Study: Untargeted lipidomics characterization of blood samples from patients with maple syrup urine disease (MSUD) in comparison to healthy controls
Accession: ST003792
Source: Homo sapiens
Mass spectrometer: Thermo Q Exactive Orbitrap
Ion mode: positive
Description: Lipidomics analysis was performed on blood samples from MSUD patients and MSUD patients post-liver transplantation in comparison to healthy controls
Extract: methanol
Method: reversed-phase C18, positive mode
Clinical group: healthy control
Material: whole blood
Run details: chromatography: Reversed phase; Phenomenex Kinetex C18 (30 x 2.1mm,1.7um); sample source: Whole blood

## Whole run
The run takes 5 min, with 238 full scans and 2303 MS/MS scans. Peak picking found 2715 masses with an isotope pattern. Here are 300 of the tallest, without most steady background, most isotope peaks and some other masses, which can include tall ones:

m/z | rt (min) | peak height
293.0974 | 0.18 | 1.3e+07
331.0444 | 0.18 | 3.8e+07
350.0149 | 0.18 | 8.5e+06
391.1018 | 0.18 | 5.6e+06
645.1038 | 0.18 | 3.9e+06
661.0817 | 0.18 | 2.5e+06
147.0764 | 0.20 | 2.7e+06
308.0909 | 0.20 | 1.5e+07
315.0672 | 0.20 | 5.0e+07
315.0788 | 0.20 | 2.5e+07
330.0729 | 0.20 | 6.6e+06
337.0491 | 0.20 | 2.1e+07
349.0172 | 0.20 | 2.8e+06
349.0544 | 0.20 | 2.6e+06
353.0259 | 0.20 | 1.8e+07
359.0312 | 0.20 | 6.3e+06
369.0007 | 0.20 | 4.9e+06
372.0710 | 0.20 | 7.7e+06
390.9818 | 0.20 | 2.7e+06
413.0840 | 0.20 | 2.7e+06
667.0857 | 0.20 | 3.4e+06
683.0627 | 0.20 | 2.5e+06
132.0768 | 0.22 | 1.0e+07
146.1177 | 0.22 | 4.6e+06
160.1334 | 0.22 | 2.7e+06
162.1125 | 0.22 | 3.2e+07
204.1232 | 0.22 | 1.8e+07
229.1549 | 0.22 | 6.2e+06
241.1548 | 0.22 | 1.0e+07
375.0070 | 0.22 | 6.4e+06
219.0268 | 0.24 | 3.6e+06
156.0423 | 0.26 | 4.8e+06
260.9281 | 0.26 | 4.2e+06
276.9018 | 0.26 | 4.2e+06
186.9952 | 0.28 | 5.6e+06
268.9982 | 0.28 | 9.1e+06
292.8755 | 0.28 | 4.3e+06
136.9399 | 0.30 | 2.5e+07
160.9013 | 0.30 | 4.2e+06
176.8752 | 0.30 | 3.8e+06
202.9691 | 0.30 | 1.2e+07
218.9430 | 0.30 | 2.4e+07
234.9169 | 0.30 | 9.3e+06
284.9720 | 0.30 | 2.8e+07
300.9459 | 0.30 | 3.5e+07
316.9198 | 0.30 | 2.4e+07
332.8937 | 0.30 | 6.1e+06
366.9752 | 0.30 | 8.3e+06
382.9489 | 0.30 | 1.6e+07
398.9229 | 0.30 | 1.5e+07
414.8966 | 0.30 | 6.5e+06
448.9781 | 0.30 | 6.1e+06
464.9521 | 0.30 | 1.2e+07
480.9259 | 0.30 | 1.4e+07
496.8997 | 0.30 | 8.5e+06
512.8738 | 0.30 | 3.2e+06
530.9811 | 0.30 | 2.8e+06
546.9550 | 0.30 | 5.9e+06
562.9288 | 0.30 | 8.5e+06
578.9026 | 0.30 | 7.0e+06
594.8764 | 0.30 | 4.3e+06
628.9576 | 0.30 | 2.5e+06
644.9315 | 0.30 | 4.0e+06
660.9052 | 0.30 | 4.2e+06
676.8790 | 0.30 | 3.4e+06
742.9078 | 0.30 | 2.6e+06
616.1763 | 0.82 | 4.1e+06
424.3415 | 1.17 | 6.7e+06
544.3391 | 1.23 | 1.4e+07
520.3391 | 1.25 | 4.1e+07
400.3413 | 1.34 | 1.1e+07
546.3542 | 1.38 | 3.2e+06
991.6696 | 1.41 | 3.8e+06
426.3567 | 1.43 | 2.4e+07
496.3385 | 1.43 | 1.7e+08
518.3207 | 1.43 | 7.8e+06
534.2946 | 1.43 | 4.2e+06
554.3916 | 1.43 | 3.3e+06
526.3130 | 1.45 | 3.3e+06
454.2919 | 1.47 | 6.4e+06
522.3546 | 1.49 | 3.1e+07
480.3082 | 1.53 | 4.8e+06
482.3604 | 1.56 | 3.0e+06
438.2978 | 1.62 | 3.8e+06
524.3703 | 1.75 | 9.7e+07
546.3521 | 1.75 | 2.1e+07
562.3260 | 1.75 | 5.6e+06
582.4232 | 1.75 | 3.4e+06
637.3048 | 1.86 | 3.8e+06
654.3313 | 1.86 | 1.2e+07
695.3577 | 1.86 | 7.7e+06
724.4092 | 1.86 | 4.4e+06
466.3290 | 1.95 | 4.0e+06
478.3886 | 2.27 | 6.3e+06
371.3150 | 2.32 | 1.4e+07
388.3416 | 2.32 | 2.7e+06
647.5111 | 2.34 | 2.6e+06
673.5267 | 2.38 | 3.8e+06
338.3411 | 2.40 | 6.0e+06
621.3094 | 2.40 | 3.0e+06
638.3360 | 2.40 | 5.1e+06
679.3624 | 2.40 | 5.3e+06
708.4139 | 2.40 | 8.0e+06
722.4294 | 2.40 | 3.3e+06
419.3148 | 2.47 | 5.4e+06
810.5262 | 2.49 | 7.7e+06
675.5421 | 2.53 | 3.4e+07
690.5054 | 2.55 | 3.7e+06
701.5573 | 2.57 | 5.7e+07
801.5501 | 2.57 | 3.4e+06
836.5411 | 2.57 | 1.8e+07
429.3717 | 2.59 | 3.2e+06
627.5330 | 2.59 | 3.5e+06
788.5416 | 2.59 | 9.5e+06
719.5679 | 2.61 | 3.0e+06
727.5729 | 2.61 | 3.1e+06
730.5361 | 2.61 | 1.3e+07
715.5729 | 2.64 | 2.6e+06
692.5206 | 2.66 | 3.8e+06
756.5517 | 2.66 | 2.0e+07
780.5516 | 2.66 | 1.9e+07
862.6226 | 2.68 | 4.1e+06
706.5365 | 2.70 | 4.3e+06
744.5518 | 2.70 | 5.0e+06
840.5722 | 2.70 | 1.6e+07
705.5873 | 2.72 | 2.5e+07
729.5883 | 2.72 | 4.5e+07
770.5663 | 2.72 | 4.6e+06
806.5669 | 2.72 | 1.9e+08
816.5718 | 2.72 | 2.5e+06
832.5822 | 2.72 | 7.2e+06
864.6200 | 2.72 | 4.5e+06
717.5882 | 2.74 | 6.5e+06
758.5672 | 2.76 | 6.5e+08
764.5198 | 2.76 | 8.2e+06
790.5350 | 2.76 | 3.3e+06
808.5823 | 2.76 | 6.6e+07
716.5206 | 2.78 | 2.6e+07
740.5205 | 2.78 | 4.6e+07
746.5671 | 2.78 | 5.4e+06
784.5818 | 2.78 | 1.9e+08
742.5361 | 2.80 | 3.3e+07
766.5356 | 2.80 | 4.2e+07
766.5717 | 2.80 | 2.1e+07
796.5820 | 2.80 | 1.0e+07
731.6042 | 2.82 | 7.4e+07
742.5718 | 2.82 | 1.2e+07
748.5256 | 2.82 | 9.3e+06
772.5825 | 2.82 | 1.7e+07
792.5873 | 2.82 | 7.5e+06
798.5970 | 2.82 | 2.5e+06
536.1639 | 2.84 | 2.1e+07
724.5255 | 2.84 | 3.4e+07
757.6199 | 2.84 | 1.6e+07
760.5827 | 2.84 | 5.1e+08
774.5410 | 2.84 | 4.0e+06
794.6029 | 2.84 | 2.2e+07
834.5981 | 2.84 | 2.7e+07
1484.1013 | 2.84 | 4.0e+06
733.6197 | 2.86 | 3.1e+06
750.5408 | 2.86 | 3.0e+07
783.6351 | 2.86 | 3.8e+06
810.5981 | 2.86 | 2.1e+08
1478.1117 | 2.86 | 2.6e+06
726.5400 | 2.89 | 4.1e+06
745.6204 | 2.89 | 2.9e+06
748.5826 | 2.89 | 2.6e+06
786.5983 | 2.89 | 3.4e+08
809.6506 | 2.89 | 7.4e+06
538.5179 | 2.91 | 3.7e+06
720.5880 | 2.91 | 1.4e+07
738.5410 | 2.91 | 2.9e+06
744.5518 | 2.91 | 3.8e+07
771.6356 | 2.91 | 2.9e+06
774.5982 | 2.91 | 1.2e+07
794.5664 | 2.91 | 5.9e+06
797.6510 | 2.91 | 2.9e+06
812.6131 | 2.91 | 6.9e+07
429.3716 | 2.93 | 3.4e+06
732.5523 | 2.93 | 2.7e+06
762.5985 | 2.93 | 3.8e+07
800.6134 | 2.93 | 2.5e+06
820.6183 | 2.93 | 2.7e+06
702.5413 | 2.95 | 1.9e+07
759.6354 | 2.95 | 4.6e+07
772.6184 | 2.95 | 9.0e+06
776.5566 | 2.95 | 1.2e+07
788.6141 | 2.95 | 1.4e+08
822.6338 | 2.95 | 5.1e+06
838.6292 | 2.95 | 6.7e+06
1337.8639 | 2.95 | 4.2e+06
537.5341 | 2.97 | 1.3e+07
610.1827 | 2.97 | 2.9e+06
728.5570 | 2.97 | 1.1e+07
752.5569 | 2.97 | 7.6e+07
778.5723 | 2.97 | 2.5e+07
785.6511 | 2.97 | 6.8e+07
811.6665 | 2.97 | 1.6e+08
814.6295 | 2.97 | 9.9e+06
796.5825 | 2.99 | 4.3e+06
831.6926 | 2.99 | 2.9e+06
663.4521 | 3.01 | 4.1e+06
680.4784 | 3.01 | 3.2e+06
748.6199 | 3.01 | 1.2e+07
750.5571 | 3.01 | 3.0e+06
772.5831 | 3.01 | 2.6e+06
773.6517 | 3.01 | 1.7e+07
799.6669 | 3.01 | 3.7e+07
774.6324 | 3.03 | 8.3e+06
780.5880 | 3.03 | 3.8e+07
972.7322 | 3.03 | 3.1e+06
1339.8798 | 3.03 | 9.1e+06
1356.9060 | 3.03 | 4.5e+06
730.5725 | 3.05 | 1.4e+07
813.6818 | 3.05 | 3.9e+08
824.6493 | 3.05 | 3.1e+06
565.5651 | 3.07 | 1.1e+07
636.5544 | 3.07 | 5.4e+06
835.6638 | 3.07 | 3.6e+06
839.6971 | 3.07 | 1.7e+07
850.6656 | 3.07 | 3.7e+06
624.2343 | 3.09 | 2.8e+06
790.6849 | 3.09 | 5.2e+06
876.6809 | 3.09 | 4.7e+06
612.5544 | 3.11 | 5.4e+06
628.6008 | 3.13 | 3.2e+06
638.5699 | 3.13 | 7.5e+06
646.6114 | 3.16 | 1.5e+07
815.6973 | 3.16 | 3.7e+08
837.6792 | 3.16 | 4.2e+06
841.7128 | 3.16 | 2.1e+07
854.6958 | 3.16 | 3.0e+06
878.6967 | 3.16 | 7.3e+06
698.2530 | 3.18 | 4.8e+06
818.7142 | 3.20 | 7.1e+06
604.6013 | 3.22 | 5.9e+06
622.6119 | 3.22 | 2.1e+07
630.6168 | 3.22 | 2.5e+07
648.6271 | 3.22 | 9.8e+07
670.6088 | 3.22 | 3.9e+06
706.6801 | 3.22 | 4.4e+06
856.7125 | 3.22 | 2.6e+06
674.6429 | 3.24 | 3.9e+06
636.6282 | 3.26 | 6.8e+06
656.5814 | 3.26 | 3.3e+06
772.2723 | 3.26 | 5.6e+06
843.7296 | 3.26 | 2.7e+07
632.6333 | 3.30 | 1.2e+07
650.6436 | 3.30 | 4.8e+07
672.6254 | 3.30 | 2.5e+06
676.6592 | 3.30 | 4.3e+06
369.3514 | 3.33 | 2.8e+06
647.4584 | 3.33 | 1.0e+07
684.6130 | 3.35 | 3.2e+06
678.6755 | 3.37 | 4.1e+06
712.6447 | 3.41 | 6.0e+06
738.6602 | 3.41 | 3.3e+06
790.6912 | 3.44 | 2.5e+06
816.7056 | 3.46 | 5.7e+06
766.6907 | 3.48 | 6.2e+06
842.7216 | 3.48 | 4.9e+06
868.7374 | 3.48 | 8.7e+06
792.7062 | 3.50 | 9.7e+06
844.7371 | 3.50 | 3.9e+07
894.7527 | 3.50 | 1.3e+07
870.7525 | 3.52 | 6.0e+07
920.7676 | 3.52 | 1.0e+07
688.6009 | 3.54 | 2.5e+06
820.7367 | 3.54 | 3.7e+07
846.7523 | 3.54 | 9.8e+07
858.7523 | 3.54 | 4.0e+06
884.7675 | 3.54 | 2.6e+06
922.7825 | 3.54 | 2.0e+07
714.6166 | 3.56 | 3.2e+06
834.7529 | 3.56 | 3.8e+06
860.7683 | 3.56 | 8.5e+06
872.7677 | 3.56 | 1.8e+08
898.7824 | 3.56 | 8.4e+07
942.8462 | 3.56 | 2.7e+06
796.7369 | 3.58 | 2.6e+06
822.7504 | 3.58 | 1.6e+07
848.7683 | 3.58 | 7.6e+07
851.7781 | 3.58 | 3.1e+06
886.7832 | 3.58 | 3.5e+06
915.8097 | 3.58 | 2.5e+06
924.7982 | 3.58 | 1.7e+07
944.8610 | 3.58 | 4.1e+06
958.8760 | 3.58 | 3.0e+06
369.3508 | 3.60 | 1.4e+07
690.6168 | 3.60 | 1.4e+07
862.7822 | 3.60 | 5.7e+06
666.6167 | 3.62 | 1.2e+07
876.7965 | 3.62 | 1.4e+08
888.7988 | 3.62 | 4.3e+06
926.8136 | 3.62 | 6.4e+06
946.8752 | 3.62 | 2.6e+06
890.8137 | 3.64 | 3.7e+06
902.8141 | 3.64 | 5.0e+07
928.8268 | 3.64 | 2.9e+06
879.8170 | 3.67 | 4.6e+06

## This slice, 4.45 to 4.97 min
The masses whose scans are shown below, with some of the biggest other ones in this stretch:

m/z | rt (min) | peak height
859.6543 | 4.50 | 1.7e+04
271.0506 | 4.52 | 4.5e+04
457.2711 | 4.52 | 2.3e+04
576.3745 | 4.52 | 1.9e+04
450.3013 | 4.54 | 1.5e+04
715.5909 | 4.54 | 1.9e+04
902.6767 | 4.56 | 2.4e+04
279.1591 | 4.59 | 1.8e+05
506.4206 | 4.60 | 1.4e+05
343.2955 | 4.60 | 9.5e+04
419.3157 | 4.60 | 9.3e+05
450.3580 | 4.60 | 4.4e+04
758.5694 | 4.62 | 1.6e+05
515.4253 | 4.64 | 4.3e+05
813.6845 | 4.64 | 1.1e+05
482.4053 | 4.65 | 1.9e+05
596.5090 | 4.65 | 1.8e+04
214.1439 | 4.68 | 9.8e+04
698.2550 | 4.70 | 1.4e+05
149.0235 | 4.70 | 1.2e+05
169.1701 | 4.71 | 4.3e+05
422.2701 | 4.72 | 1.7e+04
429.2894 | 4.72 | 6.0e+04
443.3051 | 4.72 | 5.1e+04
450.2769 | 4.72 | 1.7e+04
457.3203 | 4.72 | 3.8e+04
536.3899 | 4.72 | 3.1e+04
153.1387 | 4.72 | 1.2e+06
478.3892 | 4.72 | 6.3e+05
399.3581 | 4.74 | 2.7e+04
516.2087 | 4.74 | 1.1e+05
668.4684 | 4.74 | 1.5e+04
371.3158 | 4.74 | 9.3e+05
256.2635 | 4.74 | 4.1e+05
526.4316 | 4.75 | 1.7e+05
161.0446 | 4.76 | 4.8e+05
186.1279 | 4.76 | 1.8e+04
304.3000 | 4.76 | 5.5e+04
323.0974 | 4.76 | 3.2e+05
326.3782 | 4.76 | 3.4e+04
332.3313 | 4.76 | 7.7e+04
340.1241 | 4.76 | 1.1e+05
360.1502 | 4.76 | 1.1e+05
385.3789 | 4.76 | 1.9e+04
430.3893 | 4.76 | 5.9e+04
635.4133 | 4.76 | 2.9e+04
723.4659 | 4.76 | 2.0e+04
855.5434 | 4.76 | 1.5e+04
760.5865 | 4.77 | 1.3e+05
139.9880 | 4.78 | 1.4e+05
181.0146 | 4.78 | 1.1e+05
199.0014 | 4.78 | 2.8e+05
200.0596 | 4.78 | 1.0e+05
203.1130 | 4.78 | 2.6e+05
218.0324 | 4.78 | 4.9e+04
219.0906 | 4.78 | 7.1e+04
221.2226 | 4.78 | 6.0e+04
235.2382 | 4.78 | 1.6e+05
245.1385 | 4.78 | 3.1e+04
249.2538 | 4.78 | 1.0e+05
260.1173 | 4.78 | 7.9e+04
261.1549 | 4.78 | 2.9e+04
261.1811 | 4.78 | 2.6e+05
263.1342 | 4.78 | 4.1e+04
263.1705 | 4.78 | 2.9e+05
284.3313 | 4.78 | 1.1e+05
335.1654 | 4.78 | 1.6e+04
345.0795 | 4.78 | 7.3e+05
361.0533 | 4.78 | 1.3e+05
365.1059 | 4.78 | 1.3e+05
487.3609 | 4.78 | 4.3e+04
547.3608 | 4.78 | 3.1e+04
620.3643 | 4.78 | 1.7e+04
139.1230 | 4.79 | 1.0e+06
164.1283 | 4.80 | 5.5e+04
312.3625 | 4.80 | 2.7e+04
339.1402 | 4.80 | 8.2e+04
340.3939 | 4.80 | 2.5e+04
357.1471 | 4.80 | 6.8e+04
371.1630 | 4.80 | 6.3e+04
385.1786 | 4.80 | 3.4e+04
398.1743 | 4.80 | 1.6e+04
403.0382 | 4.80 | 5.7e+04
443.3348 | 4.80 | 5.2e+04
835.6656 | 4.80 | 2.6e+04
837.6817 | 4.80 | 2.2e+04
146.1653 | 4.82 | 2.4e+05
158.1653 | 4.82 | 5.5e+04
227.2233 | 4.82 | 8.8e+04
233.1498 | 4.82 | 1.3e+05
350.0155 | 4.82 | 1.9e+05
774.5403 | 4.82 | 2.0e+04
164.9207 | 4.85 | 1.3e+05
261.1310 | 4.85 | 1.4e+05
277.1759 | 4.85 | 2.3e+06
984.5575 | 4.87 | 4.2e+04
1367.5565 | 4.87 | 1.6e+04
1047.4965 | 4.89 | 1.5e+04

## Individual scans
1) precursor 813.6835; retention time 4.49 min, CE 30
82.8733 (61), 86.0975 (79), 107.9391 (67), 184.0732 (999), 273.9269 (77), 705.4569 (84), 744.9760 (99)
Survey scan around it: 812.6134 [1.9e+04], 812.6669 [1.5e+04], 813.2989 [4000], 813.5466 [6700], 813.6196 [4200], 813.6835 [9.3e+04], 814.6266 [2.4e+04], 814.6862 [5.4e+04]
sphingomyelin; SM 42:2;O2; C47H93N2O6P; [M+H]+.
Peak assignments:
  86.0975 C5H12N+

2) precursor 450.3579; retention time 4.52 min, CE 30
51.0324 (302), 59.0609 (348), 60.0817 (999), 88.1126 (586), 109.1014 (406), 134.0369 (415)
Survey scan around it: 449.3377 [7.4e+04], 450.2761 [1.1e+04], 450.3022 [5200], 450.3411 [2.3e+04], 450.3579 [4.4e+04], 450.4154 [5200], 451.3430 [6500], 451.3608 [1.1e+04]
Ion formula probably C27H48NO4+. Another ion of the same compound would help confirm this. Confidence 0.84. The spectrum may be mixed.
Peak assignments:
  109.1014 C8H13+
  134.0369 C8H6O2+•

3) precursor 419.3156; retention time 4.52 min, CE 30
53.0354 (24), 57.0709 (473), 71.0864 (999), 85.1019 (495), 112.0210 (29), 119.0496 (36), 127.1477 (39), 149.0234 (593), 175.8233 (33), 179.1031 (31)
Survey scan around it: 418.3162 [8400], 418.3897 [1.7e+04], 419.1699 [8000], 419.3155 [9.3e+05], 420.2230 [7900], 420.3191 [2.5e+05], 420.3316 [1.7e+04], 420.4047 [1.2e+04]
Tentative formulas, best first: C26H43O4+ 0.86. If right, neutral C26H42O4, [M+H]+. Under C26H43O4+: assigned ions: 149.0234 C8H5O3+, 85.1019 C6H13+, 71.0864 C5H11+, 57.0709 C4H9+. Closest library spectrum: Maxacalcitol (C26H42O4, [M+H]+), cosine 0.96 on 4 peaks; too weak to name it.

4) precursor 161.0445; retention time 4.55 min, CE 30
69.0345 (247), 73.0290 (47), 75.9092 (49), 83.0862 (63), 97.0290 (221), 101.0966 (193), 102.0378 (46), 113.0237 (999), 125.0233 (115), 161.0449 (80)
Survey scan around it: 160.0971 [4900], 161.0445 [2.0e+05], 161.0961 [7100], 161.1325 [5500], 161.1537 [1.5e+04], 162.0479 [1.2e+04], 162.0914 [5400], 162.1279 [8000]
Ion formula probably C6H9O5+. Confidence 0.88.
Structure candidates for C6H8O5 [M+H]+, most likely first:
  2-(1,2-dihydroxyethyl)-4-hydroxy-2H-furan-5-one, O=C1OC(C(O)CO)C=C1O (13%)
  2-[(1S)-1,2-dihydroxyethyl]-3-hydroxy-2H-furan-5-one, O=C1C=C(O)C(C(O)CO)O1 (5%)
  none of these (82%)
Peak assignments:
  69.0345 C4H5O+ (C2H4O4 lost)
  73.0290 C3H5O2+ (C3H4O3 lost)
  97.0290 C5H5O2+ (CH2O2 + H2O lost)
  113.0237 C5H5O3+ (CH4O2 lost)
  125.0233 C6H5O3+ (2 H2O lost)
  161.0449 C6H9O5+ (precursor)

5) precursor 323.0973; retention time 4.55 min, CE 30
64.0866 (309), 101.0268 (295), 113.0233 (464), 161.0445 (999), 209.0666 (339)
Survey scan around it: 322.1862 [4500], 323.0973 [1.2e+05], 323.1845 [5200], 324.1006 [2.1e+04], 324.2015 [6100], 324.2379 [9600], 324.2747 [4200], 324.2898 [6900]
Ion formula probably C12H19O10+. A better scan would help confirm this. Confidence 0.80.
Peak assignments:
  113.0233 C5H5O3+
  161.0445 C6H9O5+
  209.0666 C7H13O7+

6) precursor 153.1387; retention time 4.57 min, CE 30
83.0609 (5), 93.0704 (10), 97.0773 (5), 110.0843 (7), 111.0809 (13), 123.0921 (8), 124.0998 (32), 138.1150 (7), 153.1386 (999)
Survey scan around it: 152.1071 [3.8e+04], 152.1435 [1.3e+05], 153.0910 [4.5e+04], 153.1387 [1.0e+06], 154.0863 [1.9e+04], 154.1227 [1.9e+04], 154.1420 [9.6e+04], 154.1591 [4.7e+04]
Ion formula C9H17N2+; adduct and structure open. Confidence 0.97.
Peak assignments:
  83.0609 C4H7N2+ (C5H10 lost)
  93.0704 C7H9+ (C2H8N2 lost)
  97.0773 C5H9N2+ (C4H8 lost)
  123.0921 C7H11N2+ (C2H6 lost)
  153.1386 C9H17N2+ (precursor)

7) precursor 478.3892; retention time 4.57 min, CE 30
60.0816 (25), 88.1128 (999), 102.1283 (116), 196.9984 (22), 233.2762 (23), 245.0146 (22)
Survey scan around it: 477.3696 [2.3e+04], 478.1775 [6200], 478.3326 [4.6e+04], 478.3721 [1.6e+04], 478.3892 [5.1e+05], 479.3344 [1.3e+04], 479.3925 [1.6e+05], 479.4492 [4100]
Ion formula probably C29H52NO4+. Confidence 0.58. Likely class: Steroids and steroid derivatives.
Peak assignments:
  88.1128 C5H14N+
  102.1283 C6H16N+

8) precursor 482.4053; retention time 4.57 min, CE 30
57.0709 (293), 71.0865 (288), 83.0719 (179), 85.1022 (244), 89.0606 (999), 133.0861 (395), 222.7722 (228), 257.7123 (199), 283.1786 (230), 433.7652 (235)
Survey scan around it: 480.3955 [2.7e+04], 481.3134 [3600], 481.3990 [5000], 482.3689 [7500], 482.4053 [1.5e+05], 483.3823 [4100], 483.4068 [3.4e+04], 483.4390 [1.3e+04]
Likely formula C25H52O7 ([M+NH4]+, ion C25H56NO7+). Confidence 0.95. Likely class: Organooxygen compounds.
Peak assignments:
  57.0709 C4H9+
  71.0865 C5H11+
  85.1022 C6H13+

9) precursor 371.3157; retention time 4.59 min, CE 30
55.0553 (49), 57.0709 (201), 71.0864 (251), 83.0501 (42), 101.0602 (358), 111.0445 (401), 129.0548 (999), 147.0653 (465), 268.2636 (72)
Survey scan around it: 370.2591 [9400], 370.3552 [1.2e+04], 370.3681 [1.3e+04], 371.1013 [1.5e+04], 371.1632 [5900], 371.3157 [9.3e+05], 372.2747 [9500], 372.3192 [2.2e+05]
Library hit: Di(2-ethylhexyl) adipate; C22H42O4; [M+H]+; O(CC(CC)CCCC)C(=O)CCCCC(=O)OCC(CC)CCCC.
Peak assignments:
  55.0553 C4H7+
  57.0709 C4H9+ (*CCCC)
  71.0864 C5H11+
  83.0501 C5H7O+
  101.0602 C5H9O2+
  111.0445 C6H7O2+
  129.0548 C6H9O3+
  147.0653 C6H11O4+

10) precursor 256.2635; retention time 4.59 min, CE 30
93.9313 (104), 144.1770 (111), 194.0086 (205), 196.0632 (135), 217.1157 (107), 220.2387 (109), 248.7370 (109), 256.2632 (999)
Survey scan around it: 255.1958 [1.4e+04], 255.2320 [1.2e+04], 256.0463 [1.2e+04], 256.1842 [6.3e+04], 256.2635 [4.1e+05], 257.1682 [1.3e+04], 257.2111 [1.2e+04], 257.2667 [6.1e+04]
Ion formula probably C16H34NO+. A better scan would help confirm this.

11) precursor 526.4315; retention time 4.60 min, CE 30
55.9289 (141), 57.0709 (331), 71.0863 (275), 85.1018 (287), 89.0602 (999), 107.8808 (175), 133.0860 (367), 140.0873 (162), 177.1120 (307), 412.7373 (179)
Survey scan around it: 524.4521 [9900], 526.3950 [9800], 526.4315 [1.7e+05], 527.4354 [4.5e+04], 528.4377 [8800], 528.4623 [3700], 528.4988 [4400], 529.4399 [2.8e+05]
Likely formula C27H56O8 ([M+NH4]+, ion C27H60NO8+). Confidence 0.95.
Structure candidates for C27H56O8 [M+NH4]+, most likely first:
  CCCCCCCCCCCCCOCCOCCOCCOCCOCCOCCOCCO (62%)
  CC(C)CCCCCCCCCCOCCOCCOCCOCCOCCOCCOCCO (4%)
  none of these (34%)
Peak assignments:
  57.0709 C4H9+
  71.0863 C5H11+
  85.1018 C6H13+

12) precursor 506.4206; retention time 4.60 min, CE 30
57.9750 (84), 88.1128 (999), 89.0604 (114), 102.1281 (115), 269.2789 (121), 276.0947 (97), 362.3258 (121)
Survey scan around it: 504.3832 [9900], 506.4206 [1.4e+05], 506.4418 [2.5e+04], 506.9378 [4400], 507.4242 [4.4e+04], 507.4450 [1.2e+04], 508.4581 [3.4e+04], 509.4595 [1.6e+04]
Tentative formulas, best first: C31H56NO4+ 0.37. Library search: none.

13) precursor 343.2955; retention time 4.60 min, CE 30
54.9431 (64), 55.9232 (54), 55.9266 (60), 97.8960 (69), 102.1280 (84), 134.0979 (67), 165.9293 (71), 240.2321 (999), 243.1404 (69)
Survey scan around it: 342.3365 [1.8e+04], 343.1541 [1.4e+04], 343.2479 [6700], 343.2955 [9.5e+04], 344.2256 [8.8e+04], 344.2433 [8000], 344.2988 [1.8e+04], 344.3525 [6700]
Ion formula C22H40NaO+; adduct and structure open. Another ion of the same compound would help confirm this. Some main peaks are unassigned, so the spectrum may be mixed.

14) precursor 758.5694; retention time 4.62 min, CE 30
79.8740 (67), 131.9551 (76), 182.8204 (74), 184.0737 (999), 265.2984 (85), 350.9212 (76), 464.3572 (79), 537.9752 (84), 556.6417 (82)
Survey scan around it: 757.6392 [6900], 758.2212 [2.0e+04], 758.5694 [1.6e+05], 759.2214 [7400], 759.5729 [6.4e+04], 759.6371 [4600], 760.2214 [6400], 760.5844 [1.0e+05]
[M+H]+ of PC 34:2, C42H80NO8P (rule-based lipid annotation).
Peak assignments:
  184.0737 C5H15NO4P+

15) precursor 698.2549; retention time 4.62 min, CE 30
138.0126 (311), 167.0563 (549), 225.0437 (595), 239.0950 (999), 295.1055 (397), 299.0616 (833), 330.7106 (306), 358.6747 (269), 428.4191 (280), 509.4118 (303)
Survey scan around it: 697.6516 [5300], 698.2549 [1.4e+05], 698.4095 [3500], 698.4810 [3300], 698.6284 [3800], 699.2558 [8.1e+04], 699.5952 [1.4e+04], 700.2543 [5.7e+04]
Likely siloxane background ion. A better scan would help confirm this. Confidence 0.93.

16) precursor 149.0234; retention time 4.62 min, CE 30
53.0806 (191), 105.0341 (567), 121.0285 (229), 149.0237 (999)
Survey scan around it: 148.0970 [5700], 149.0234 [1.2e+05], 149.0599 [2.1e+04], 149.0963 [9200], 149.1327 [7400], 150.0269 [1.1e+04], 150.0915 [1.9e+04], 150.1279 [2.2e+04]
Ion formula probably C8H5O3+. May be an in-source fragment. Confidence 0.88.
Peak assignments:
  105.0341 C7H5O+ (CO2 lost)
  121.0285 C7H5O2+ (CO lost)
  149.0237 C8H5O3+ (precursor)

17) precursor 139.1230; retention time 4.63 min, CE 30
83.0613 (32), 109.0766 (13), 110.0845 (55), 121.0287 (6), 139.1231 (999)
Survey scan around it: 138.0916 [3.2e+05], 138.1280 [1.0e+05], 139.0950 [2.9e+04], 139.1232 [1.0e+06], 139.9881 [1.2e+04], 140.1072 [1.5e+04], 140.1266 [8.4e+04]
Likely formula C8H14N2 ([M+H]+, ion C8H15N2+). Confidence 0.81.
Peak assignments:
  83.0613 C4H7N2+ (C4H8 lost)
  109.0766 C6H9N2+ (C2H6 lost)
  139.1231 C8H15N2+ (precursor)

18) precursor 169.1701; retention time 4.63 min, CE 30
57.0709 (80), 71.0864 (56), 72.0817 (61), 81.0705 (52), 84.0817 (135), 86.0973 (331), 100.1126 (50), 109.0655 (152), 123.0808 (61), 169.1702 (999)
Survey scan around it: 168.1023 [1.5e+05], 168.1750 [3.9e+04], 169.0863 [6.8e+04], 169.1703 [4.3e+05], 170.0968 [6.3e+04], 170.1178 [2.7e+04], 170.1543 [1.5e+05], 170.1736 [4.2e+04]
Likely formula C10H20N2 ([M+H]+, ion C10H21N2+). Confidence 0.73.
Peak assignments:
  57.0709 C4H9+
  71.0864 C5H11+ (C5H10N2 lost)
  72.0817 C4H10N+ (C6H11N lost)
  81.0705 C6H9+ (C4H12N2 lost)
  84.0817 C5H10N+ (C5H11N lost)
  86.0973 C5H12N+ (C5H9N lost)
  100.1126 C6H14N+ (C4H7N lost)
  169.1702 C10H21N2+ (precursor)

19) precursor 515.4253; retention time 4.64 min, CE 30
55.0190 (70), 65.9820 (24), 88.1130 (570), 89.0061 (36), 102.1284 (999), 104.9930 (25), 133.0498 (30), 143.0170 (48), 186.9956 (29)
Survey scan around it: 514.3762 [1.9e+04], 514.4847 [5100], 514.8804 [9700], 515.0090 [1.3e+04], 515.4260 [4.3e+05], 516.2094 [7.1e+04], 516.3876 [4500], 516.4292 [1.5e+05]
Formula: undetermined. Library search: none.

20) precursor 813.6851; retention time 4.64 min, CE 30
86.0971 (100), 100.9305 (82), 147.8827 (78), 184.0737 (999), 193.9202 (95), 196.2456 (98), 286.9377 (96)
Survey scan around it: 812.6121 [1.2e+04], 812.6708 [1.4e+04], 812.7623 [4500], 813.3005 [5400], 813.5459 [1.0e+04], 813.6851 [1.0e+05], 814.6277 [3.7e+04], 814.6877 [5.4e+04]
sphingomyelin; SM 42:2;O2; C47H93N2O6P; [M+H]+. Sum composition; the individual chains are not resolved.
Peak assignments:
  86.0971 C5H12N+
  184.0737 C5H15NO4P+

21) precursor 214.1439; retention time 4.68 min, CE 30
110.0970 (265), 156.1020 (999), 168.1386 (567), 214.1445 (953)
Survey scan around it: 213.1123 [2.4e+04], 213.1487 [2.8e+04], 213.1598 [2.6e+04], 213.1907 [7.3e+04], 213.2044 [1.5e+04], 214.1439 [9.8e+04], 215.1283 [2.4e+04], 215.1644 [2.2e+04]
Likely formula C11H19NO3 ([M+H]+, ion C11H20NO3+). Confidence 0.98. Likely class: Carboxylic acids and derivatives.
Structure candidates for C11H19NO3 [M+H]+, most likely first:
  CC(=O)CC(C)NC1(C(=O)O)CCCC1 (in silico) (22%)
  none of these (78%)
Peak assignments:
  110.0970 C7H12N+
  156.1020 C8H14NO2+ (C3H6O lost)
  168.1386 C10H18NO+ (CH2O2 lost)
  214.1445 C11H20NO3+ (precursor)

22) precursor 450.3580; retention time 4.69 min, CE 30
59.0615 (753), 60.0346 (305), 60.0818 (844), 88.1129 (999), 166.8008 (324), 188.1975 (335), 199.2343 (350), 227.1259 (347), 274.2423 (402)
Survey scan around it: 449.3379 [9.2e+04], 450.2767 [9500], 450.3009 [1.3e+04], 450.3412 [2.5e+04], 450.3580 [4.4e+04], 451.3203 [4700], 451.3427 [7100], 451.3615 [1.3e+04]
Ion formula probably C27H48NO4+. Another ion of the same compound would help confirm this. Some main peaks are unassigned, so the spectrum may be mixed. The spectrum may be mixed.

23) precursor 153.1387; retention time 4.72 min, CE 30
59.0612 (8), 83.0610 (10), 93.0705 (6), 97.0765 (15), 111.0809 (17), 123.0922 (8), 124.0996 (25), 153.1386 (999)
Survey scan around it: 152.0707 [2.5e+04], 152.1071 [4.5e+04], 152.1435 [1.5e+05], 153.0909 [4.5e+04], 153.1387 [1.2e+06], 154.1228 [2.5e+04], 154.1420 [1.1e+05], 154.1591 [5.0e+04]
Ion formula C9H17N2+; adduct and structure open. Confidence 0.97.
Peak assignments:
  59.0612 C2H7N2+ (C7H10 lost)
  83.0610 C4H7N2+ (C5H10 lost)
  93.0705 C7H9+ (C2H8N2 lost)
  97.0765 C5H9N2+ (C4H8 lost)
  123.0922 C7H11N2+ (C2H6 lost)
  153.1386 C9H17N2+ (precursor)

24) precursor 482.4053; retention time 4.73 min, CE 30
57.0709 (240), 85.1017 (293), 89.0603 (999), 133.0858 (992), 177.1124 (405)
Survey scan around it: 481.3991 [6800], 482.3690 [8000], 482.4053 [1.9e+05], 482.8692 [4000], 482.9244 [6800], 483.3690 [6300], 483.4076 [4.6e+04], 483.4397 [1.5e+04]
Likely formula C25H52O7 ([M+NH4]+, ion C25H56NO7+). Confidence 0.92. Likely class: Organooxygen compounds. A better scan would help confirm this.
Structure candidates for C25H52O7 [M+NH4]+, most likely first:
  CCCCCCCCCCCCCOCCOCCOCCOCCOCCOCCO (43%)
  none of these (57%)
Peak assignments:
  57.0709 C4H9+
  85.1017 C6H13+

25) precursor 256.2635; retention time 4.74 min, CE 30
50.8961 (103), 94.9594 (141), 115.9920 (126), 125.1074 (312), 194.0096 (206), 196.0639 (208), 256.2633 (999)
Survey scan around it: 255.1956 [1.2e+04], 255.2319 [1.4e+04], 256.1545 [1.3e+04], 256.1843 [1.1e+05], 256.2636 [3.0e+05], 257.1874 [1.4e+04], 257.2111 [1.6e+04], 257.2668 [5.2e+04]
Ion formula C16H34NO+; adduct and structure open. A better scan would help confirm this.

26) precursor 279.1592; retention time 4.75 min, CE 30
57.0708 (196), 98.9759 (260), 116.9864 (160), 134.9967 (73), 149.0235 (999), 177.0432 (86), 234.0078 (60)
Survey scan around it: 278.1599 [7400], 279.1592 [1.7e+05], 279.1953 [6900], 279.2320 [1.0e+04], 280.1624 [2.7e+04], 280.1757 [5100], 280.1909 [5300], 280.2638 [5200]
Likely formula C16H22O4 ([M+H]+, ion C16H23O4+). Confidence 0.99. Likely class: Benzene and substituted derivatives.
Peak assignments:
  57.0708 C4H9+
  149.0235 C8H5O3+

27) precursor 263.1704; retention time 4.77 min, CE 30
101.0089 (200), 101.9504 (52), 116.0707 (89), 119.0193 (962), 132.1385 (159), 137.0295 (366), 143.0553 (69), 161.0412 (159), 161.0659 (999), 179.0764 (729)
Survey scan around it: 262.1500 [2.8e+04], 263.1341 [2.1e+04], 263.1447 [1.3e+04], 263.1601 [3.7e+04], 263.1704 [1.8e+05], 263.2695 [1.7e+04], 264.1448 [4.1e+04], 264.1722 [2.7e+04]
Formula: undetermined. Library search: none.

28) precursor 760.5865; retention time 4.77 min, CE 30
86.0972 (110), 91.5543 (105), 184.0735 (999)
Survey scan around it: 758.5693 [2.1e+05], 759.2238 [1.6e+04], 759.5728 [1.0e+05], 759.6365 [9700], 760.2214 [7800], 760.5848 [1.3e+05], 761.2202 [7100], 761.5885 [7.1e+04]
Likely formula C42H82NO8P ([M+H]+, ion C42H83NO8P+). Confidence 0.89. Likely class: Glycerophospholipids.
Peak assignments:
  86.0972 C5H12N+
  184.0735 C5H15NO4P+

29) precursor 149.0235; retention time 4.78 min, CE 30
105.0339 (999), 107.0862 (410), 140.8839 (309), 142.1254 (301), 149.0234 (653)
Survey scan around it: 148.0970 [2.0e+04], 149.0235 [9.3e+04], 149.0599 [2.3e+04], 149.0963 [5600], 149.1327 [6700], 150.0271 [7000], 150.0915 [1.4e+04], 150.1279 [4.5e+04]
Ion formula probably C8H5O3+. A better scan would help confirm this.

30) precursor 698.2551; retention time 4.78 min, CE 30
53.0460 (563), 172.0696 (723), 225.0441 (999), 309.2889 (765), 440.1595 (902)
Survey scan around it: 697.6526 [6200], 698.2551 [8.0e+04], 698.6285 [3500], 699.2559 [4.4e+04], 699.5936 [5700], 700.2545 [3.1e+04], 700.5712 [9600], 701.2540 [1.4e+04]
Likely siloxane background ion. A better scan would help confirm this. Confidence 0.93.

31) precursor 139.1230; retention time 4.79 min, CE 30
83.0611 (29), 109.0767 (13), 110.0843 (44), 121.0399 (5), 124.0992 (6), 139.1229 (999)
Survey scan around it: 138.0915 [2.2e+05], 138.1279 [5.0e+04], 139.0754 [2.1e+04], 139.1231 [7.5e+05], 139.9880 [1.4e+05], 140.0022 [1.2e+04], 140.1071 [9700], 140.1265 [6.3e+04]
Likely formula C8H14N2 ([M+H]+, ion C8H15N2+). Confidence 0.81.
Peak assignments:
  83.0611 C4H7N2+ (C4H8 lost)
  109.0767 C6H9N2+ (C2H6 lost)
  139.1229 C8H15N2+ (precursor)

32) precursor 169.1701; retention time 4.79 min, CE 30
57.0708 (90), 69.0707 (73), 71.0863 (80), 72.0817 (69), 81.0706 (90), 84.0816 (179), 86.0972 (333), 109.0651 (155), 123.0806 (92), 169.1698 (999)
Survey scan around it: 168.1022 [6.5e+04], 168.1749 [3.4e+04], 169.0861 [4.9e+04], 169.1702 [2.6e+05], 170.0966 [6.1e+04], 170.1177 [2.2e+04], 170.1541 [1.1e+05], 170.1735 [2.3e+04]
Likely formula C10H20N2 ([M+H]+, ion C10H21N2+). Confidence 0.73.
Peak assignments:
  57.0708 C4H9+
  69.0707 C5H9+
  71.0863 C5H11+ (C5H10N2 lost)
  72.0817 C4H10N+ (C6H11N lost)
  81.0706 C6H9+ (C4H12N2 lost)
  84.0816 C5H10N+ (C5H11N lost)
  86.0972 C5H12N+ (C5H9N lost)
  169.1698 C10H21N2+ (precursor)

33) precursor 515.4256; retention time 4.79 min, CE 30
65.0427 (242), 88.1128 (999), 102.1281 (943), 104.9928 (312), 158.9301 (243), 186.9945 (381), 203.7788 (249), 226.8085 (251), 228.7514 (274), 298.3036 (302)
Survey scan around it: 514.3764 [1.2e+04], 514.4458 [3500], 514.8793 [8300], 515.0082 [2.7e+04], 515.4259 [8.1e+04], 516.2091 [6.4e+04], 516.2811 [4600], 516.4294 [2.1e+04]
Formula: undetermined. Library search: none.

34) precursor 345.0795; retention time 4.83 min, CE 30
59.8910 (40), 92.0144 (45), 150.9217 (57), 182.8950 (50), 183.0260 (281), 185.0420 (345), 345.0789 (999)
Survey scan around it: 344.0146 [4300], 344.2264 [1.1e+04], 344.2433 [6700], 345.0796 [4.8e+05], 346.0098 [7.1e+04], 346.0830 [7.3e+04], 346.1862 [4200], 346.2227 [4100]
This mass peaks at the same time as that of scan 5, and together they fit one molecule, C12H18O10, as [M+H]+ there and [M+Na]+ here. So this ion is probably C12H18NaO10+.

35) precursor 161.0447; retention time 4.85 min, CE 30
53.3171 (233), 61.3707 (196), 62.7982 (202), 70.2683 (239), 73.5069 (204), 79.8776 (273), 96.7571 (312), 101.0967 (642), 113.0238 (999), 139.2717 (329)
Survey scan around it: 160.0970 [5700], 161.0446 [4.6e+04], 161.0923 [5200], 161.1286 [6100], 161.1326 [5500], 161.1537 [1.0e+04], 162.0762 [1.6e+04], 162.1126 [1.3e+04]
This mass peaks at the same time as that of scan 5, whose fragments include this mass, so it may be a piece formed before the scan. Going by this scan only: Ion formula probably C6H9O5+. A better scan would help confirm this. Some main peaks are unassigned, so the spectrum may be mixed.

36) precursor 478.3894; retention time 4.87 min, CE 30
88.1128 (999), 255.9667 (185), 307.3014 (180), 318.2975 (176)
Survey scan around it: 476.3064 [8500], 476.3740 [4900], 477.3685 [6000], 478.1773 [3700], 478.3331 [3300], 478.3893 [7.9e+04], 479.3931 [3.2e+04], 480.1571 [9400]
Ion formula C29H52NO4+; adduct and structure open. A better scan would help confirm this. Confidence 0.95.
Peak assignments:
  88.1128 C5H14N+
  307.3014 C21H39O+

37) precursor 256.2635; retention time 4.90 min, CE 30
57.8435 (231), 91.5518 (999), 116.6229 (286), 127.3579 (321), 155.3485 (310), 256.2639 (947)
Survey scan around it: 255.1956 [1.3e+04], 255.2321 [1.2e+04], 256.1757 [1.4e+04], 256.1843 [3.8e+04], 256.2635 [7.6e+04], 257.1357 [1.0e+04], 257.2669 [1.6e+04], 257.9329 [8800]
Ion formula C16H34NO+; adduct and structure open. A better scan would help confirm this.

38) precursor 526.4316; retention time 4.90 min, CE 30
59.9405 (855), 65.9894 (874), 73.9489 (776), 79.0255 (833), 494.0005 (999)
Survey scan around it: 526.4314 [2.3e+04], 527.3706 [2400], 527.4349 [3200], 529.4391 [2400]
Ion formula C27H60NO8+; adduct and structure open. A better scan would help confirm this. Some main peaks are unassigned, so the spectrum may be mixed.

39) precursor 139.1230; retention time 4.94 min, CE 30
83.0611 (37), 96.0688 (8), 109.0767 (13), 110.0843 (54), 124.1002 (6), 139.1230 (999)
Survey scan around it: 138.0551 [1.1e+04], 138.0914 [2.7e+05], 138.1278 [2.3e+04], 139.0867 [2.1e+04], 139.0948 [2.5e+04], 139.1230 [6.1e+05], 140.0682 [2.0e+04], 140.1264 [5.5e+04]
Ion formula C8H15N2+; adduct and structure open. Confidence 1.00.
Structure candidates, most likely first:
  C4mim, CCCCn1cc[n+](C)c1 as [M]+ (20%)
  5-butan-2-yl-2-methyl-1H-imidazole, CCC(C)c1cnc(C)[nH]1 as [M+H]+ (9%)
  5-butan-2-yl-1-methylimidazole, CCC(C)c1cncn1C as [M+H]+ (5%)
  none of these (66%)
Peak assignments:
  83.0611 C4H7N2+ (C4H8 lost)
  109.0767 C6H9N2+ (C2H6 lost)
  139.1230 C8H15N2+ (precursor)

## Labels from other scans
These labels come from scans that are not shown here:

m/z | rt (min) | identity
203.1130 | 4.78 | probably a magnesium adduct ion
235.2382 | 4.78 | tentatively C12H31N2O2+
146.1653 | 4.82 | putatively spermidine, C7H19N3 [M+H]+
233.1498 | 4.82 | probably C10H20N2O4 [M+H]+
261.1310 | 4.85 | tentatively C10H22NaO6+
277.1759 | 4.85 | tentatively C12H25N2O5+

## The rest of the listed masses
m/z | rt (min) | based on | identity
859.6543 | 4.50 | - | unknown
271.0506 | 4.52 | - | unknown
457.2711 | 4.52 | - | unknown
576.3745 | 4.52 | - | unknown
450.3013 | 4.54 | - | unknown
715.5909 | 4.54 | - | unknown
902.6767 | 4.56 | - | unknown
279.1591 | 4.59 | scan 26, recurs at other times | probably C16H22O4 [M+H]+ (perhaps background, or a peak's tail)
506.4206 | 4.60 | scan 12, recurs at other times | unknown (perhaps background, or a peak's tail)
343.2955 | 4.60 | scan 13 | probably C22H40NaO+ (the spectrum may be mixed)
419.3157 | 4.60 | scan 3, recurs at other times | unknown (perhaps background, or a peak's tail)
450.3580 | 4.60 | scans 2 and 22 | tentatively C27H48NO4+ (the spectrum may be mixed)
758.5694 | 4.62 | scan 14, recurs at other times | PC 34:2, C42H80NO8P [M+H]+ (perhaps background, or a peak's tail)
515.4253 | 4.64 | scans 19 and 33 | unknown
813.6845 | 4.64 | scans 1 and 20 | SM 42:2;O2, C47H93N2O6P [M+H]+
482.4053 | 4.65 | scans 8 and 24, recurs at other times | probably C25H52O7 [M+NH4]+ (perhaps background, or a peak's tail)
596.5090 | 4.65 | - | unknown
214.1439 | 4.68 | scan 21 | probably C11H19NO3 [M+H]+
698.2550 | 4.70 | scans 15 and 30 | probably a siloxane background ion
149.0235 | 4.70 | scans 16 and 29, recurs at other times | tentatively C8H5O3+ (perhaps background, or a peak's tail)
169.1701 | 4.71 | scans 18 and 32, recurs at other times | probably C10H20N2 [M+H]+ (perhaps background, or a peak's tail)
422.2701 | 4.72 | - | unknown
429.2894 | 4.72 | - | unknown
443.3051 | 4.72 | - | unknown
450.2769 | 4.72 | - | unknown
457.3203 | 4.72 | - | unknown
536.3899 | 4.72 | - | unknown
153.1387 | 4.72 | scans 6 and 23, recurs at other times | C9H17N2+ (perhaps background, or a peak's tail)
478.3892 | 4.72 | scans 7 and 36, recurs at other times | tentatively C29H52NO4+ (perhaps background, or a peak's tail)
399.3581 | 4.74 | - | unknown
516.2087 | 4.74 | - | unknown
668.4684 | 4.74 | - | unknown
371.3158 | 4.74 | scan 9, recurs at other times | putatively Di(2-ethylhexyl) adipate, C22H42O4 [M+H]+, usually a lab contaminant (perhaps background, or a peak's tail)
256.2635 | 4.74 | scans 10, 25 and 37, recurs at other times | tentatively C16H34NO+ (perhaps background, or a peak's tail)
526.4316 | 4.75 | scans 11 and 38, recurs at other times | probably C27H56O8 [M+NH4]+ (perhaps background, or a peak's tail)
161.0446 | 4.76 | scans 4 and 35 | tentatively C6H9O5+
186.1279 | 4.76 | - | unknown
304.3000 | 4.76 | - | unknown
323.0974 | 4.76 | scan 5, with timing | probably [M+H]+ of the molecule that gives 345.0795 (tentatively C12H18O10)
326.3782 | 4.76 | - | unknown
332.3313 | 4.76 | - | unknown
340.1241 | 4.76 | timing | probably [M+NH4]+ of the molecule that gives 345.0795 (tentatively C12H18O10)
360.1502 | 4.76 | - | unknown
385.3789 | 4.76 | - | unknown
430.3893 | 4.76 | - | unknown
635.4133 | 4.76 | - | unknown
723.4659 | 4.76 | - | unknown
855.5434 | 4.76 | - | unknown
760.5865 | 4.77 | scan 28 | probably C42H82NO8P [M+H]+
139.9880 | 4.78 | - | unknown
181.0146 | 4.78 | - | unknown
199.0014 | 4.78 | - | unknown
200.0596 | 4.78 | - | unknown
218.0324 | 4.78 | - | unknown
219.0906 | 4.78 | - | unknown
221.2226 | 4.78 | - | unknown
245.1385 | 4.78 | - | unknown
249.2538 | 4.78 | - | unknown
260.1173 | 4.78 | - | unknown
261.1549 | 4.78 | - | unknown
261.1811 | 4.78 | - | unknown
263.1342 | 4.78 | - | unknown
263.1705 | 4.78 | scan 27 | unknown
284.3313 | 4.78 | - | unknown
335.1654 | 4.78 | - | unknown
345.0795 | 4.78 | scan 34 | tentatively C12H18NaO10+, which with 323.0974, 340.1241 and 361.0533 fits [M+Na]+ of C12H18O10
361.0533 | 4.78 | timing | probably [M+K]+ of the molecule that gives 345.0795 (tentatively C12H18O10)
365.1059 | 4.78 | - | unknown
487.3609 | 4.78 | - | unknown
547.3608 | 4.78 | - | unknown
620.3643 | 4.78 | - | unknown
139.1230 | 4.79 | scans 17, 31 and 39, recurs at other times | probably C8H14N2 [M+H]+ (perhaps background, or a peak's tail)
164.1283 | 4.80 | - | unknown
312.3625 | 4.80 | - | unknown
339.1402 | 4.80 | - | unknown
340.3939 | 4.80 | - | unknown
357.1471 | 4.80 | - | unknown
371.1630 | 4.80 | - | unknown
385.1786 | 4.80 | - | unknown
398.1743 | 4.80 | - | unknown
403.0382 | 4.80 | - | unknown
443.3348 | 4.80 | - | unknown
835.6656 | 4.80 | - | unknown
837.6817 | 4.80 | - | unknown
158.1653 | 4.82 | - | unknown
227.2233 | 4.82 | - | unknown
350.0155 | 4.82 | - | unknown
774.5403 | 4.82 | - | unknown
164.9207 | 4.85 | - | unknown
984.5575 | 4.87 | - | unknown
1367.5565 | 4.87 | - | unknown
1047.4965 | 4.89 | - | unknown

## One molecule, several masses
- At 4.78 min, 4 masses probably come from one molecule, C12H18O10: 345.0795 [M+Na]+, 323.0974 [M+H]+, 340.1241 [M+NH4]+ and 361.0533 [M+K]+.